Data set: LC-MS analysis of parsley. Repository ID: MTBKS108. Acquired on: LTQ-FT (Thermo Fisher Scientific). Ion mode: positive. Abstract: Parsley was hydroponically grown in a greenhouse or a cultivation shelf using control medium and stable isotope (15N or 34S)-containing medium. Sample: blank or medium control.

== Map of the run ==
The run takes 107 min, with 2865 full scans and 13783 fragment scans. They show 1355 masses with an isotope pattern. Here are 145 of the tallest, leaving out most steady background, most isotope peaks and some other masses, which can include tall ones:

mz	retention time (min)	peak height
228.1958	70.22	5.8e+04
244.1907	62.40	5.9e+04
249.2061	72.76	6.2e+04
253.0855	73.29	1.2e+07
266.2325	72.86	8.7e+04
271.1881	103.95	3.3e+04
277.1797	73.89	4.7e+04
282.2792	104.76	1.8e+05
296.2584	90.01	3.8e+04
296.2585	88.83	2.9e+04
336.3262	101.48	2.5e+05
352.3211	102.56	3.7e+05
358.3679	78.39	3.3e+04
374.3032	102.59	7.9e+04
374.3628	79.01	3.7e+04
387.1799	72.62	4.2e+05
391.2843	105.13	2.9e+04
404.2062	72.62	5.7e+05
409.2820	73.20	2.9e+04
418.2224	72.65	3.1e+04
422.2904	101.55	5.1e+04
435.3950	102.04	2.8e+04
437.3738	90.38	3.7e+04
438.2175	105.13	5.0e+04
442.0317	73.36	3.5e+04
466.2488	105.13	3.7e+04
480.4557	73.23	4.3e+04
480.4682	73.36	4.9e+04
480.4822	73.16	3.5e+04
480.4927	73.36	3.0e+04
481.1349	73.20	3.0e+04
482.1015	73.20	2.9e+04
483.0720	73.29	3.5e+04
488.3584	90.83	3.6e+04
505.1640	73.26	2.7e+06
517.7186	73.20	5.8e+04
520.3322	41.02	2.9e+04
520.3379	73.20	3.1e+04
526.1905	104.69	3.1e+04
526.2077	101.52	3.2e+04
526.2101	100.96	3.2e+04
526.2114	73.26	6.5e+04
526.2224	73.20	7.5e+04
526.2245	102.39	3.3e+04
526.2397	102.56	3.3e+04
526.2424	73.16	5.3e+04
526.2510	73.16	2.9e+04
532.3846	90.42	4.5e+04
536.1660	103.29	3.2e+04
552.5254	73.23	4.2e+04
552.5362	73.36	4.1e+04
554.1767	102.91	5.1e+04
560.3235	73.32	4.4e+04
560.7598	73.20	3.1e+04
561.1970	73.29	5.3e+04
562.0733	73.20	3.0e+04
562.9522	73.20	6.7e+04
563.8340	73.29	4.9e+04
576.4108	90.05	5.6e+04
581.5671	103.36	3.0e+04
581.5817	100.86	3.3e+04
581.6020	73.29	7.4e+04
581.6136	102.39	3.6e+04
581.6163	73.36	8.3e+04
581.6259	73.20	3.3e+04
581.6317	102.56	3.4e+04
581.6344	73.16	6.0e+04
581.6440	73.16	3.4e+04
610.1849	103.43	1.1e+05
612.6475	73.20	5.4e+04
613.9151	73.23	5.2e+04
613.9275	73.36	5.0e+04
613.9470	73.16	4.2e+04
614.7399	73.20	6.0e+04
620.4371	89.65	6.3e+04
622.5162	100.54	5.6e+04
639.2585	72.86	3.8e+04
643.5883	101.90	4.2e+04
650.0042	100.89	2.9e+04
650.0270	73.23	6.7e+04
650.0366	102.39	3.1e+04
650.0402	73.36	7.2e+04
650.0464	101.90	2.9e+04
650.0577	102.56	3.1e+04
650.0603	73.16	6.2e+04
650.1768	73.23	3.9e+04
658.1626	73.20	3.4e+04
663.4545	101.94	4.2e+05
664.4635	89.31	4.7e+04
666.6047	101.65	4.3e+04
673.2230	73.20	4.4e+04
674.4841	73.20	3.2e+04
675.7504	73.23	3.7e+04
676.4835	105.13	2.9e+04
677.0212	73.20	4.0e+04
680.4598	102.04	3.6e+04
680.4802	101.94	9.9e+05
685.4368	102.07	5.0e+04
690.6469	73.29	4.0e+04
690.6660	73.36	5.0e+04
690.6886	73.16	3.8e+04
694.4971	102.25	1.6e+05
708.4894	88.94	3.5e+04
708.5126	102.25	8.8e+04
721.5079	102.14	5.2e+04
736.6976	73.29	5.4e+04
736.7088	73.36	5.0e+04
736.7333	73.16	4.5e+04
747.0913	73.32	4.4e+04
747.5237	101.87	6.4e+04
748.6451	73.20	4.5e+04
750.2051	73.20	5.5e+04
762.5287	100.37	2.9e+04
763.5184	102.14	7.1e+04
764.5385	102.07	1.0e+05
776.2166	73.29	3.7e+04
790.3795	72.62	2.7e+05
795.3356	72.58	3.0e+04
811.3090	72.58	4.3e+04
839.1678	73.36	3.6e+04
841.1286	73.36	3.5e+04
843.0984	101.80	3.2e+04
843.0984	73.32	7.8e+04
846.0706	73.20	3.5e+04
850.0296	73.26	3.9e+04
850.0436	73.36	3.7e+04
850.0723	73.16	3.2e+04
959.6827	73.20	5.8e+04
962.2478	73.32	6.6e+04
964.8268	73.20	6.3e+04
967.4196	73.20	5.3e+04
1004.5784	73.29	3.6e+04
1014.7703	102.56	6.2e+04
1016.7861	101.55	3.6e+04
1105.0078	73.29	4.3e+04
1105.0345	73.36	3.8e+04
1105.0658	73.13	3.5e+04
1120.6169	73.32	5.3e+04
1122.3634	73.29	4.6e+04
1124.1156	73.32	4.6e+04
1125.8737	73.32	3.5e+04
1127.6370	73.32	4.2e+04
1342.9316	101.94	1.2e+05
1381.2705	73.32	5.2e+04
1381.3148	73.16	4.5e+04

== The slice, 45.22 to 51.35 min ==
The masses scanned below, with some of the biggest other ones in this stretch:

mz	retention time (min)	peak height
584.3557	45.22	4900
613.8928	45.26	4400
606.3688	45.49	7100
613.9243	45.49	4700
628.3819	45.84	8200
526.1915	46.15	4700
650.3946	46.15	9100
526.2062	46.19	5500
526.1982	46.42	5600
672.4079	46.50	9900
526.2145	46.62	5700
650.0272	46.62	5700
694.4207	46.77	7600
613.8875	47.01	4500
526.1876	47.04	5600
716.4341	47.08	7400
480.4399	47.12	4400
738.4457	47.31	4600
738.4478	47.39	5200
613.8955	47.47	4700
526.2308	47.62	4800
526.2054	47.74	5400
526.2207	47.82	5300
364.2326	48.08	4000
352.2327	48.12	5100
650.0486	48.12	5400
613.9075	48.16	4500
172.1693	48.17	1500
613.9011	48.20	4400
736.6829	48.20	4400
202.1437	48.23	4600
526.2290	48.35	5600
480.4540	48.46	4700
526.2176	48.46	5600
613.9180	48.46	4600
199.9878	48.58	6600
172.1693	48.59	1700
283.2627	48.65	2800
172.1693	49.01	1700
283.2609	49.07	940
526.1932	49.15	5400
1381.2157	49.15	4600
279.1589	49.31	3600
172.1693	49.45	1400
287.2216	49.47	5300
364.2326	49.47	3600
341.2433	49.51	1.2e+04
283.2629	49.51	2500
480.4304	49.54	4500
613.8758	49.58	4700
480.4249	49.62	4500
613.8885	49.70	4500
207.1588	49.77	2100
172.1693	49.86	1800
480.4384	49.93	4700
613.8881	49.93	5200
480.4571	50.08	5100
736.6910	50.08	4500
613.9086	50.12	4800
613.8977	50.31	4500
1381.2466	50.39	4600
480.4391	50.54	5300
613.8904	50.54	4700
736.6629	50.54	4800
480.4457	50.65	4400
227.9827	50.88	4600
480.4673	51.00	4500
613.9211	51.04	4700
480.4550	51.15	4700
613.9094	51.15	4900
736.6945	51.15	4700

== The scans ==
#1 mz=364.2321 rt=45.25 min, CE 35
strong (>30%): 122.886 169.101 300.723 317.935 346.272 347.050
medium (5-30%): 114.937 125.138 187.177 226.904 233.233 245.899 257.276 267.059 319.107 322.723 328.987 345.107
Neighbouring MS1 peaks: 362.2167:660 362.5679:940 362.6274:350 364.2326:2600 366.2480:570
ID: No annotation.

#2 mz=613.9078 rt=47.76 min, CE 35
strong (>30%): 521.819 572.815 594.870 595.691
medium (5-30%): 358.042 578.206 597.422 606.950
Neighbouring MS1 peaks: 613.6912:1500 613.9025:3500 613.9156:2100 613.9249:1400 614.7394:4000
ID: Likely inorganic or metal-containing ion. The spectrum may be mixed.

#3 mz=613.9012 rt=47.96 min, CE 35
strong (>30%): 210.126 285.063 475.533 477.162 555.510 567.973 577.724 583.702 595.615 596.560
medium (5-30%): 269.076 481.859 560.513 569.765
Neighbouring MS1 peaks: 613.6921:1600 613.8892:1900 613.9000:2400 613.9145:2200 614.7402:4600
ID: Likely inorganic or metal-containing ion. The spectrum may be mixed.

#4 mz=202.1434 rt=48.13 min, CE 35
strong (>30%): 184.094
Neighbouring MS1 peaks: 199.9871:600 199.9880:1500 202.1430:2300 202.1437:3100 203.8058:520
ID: Best ion formula, uncertain: C10H20NO3+. Much of the strong signal is not assigned to this ion.

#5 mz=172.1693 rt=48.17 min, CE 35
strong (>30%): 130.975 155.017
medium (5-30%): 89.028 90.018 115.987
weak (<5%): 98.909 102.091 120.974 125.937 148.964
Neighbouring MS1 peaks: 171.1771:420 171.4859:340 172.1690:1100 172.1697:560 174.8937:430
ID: Best ion formula, uncertain: C10H22NO+. A better scan would help confirm this. Much of the strong signal is not assigned to this ion.

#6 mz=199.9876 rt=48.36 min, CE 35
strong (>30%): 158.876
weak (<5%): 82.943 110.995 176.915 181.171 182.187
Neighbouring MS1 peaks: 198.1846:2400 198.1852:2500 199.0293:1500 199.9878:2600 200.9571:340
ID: Likely inorganic or metal-containing ion. A better scan would help confirm this.

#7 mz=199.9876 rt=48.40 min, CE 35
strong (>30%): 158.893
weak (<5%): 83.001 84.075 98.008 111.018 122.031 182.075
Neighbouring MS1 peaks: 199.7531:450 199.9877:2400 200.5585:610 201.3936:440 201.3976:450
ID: Likely inorganic or metal-containing ion. A better scan would help confirm this.

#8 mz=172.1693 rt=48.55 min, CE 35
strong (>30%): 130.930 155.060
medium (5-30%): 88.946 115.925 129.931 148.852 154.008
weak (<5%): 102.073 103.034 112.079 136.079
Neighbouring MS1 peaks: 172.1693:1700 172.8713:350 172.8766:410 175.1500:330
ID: Best ion formula, uncertain: C10H22NO+. Much of the strong signal is not assigned to this ion.

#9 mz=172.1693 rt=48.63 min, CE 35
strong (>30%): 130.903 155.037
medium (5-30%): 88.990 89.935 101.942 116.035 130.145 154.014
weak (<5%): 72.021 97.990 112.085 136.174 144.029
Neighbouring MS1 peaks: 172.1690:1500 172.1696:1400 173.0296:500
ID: Best ion formula, uncertain: C10H22NO+. A better scan would help confirm this. Much of the strong signal is not assigned to this ion.

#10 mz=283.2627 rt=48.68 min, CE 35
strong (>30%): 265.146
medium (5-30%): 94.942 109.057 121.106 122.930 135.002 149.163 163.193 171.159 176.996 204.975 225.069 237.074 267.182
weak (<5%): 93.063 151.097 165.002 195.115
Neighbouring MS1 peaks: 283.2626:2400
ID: Best ion formula, uncertain: C18H35O2+. Much of the strong signal is not assigned to this ion.

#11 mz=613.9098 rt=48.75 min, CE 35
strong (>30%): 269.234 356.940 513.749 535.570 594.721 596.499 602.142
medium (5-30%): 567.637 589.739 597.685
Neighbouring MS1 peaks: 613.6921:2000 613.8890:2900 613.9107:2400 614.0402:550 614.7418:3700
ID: Likely inorganic or metal-containing ion. The spectrum may be mixed.

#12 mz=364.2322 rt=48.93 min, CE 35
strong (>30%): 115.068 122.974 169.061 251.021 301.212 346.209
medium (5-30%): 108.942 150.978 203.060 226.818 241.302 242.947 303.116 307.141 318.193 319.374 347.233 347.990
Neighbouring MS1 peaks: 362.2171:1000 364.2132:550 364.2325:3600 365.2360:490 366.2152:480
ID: Unassigned.

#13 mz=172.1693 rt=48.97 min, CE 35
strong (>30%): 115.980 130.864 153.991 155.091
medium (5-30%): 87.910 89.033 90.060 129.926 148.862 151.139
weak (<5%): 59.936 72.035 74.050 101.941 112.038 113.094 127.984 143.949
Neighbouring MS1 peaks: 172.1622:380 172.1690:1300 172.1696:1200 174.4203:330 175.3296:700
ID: Best ion formula, uncertain: C10H22NO+. Much of the strong signal is not assigned to this ion. The spectrum may be mixed.

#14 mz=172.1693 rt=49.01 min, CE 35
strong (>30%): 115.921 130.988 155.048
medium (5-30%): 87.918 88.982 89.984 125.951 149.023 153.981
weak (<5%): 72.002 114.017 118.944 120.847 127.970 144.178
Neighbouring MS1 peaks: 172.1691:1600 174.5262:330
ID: Best ion formula, uncertain: C10H22NO+. Much of the strong signal is not assigned to this ion.

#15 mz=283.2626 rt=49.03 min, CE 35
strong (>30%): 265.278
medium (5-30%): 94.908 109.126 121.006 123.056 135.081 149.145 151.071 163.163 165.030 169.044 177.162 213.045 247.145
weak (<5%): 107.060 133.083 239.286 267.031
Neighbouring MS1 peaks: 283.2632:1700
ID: Best ion formula, uncertain: C18H35O2+. A better scan would help confirm this. Much of the strong signal is not assigned to this ion.

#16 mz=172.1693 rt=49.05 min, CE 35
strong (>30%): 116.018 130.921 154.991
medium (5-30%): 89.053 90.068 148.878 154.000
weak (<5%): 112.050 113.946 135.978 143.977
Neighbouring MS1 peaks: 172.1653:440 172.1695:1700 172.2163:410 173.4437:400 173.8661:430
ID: Best ion formula, uncertain: C10H22NO+. A better scan would help confirm this. Much of the strong signal is not assigned to this ion.

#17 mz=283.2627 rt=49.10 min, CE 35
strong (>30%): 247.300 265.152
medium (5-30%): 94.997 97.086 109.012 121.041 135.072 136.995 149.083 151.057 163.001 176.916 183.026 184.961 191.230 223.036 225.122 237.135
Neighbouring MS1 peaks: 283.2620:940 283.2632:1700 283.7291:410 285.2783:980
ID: Best ion formula, uncertain: C18H35O2+. A better scan would help confirm this. Much of the strong signal is not assigned to this ion.

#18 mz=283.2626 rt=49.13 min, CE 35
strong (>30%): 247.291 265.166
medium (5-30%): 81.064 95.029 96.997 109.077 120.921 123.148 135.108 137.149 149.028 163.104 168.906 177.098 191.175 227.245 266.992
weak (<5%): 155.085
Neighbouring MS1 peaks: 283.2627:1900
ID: Best ion formula, uncertain: C18H35O2+. A better scan would help confirm this. Much of the strong signal is not assigned to this ion.

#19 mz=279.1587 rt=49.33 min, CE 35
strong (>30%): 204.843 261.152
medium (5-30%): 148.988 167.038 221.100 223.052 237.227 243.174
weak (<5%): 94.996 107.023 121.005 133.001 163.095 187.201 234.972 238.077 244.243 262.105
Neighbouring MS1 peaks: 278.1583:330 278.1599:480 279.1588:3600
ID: Best ion formula, uncertain: C16H23O4+. Much of the strong signal is not assigned to this ion.

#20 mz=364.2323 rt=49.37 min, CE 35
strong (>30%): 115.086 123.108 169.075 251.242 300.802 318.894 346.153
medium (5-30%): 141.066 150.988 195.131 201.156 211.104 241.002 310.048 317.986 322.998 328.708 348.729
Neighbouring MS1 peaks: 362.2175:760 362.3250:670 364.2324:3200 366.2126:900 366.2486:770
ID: No annotation.

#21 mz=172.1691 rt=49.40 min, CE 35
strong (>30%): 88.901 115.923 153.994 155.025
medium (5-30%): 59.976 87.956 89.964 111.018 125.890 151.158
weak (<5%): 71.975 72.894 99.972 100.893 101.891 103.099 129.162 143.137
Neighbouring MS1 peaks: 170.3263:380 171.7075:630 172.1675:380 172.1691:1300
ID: Best ion formula, uncertain: C10H22NO+. A better scan would help confirm this. Much of the strong signal is not assigned to this ion.

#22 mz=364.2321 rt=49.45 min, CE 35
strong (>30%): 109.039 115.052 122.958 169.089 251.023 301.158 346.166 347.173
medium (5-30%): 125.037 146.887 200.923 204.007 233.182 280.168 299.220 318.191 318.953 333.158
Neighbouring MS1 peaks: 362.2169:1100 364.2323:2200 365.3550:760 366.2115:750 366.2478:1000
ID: Neutral losses: C2H6O to 318.191.

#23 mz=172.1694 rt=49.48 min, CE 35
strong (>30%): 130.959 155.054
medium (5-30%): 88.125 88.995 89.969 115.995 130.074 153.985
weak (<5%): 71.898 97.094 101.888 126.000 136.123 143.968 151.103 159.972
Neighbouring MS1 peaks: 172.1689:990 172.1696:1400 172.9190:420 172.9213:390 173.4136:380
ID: Best ion formula, uncertain: C10H22NO+. Much of the strong signal is not assigned to this ion. The spectrum may be mixed.

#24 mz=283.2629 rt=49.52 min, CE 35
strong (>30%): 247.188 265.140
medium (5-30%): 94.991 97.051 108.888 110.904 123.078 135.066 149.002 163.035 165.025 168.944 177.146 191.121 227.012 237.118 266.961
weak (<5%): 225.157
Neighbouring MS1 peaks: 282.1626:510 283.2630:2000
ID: Best ion formula, uncertain: C18H35O2+. Much of the strong signal is not assigned to this ion.

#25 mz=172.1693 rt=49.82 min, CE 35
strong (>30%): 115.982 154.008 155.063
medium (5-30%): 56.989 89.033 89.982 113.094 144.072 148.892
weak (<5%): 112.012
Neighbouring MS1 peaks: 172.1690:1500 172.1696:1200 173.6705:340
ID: Best ion formula, uncertain: C10H22NO+. Much of the strong signal is not assigned to this ion.

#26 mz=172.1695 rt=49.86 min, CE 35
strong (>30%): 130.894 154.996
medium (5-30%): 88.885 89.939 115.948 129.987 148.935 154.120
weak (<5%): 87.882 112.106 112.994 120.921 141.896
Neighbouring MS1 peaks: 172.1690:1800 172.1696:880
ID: Best ion formula, uncertain: C10H22NO+. Much of the strong signal is not assigned to this ion.

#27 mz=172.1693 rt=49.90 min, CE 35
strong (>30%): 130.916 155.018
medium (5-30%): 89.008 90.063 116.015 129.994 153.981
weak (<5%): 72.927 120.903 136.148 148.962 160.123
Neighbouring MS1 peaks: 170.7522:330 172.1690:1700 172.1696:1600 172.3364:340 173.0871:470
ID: Best ion formula, uncertain: C10H22NO+. Much of the strong signal is not assigned to this ion. The spectrum may be mixed.

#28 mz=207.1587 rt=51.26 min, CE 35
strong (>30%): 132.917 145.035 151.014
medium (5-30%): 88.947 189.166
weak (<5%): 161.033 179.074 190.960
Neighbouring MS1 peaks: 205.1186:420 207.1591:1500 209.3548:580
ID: Best ion formula, uncertain: C10H23O4+. A better scan would help confirm this. Much of the strong signal is not assigned to this ion.

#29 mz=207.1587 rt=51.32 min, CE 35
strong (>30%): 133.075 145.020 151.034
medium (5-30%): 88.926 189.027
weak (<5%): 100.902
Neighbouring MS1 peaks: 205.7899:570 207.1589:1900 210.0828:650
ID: Best ion formula, uncertain: C10H23O4+. A better scan would help confirm this. Much of the strong signal is not assigned to this ion.

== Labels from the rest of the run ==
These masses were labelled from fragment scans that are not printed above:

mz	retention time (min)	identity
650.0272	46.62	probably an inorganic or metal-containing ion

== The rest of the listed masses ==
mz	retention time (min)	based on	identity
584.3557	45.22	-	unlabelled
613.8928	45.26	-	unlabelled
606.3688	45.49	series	probably a PEG-type polymer or detergent, in a series 44.026 Da apart in neutral mass
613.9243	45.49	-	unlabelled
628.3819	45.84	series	probably a PEG-type polymer or detergent, in a series 44.026 Da apart in neutral mass
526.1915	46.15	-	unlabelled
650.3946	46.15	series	probably a PEG-type polymer or detergent, in a series 44.026 Da apart in neutral mass
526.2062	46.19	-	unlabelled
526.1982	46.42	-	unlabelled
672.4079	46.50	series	probably a PEG-type polymer or detergent, in a series 44.026 Da apart in neutral mass
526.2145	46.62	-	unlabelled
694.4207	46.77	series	probably a PEG-type polymer or detergent, in a series 44.026 Da apart in neutral mass
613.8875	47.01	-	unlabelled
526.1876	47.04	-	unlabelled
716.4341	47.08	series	probably a PEG-type polymer or detergent, in a series 44.026 Da apart in neutral mass
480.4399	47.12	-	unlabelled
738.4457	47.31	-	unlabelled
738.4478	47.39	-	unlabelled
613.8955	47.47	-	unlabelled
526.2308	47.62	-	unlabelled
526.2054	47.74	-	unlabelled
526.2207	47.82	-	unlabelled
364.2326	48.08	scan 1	unlabelled
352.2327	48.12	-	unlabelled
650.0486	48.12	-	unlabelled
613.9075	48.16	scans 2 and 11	probably an inorganic or metal-containing ion
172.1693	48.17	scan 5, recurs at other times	tentatively C10H22NO+ (the spectrum may be mixed) (perhaps background, or a peak's tail)
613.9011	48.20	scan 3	probably an inorganic or metal-containing ion
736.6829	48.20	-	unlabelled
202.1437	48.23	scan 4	tentatively C10H20NO3+ (the spectrum may be mixed)
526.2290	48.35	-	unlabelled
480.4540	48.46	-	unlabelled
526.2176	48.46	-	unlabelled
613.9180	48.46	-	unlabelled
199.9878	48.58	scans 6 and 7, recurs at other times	probably an inorganic or metal-containing ion (perhaps background, or a peak's tail)
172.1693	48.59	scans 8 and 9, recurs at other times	tentatively C10H22NO+ (the spectrum may be mixed) (perhaps background, or a peak's tail)
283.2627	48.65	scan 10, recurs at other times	tentatively C18H35O2+ (the spectrum may be mixed) (perhaps background, or a peak's tail)
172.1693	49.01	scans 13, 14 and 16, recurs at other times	tentatively C10H22NO+ (the spectrum may be mixed) (perhaps background, or a peak's tail)
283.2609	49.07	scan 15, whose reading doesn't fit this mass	unlabelled
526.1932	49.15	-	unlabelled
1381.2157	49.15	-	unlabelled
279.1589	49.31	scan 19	tentatively C16H23O4+ (the spectrum may be mixed)
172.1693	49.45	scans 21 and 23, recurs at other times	tentatively C10H22NO+ (the spectrum may be mixed) (perhaps background, or a peak's tail)
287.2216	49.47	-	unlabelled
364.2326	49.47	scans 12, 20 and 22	unlabelled
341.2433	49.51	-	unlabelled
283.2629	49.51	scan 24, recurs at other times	tentatively C18H35O2+ (the spectrum may be mixed) (perhaps background, or a peak's tail)
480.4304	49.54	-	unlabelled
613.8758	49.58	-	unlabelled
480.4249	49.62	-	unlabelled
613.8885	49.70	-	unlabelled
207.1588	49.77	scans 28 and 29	tentatively C10H23O4+ (the spectrum may be mixed)
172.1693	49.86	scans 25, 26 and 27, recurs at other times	tentatively C10H22NO+ (the spectrum may be mixed) (perhaps background, or a peak's tail)
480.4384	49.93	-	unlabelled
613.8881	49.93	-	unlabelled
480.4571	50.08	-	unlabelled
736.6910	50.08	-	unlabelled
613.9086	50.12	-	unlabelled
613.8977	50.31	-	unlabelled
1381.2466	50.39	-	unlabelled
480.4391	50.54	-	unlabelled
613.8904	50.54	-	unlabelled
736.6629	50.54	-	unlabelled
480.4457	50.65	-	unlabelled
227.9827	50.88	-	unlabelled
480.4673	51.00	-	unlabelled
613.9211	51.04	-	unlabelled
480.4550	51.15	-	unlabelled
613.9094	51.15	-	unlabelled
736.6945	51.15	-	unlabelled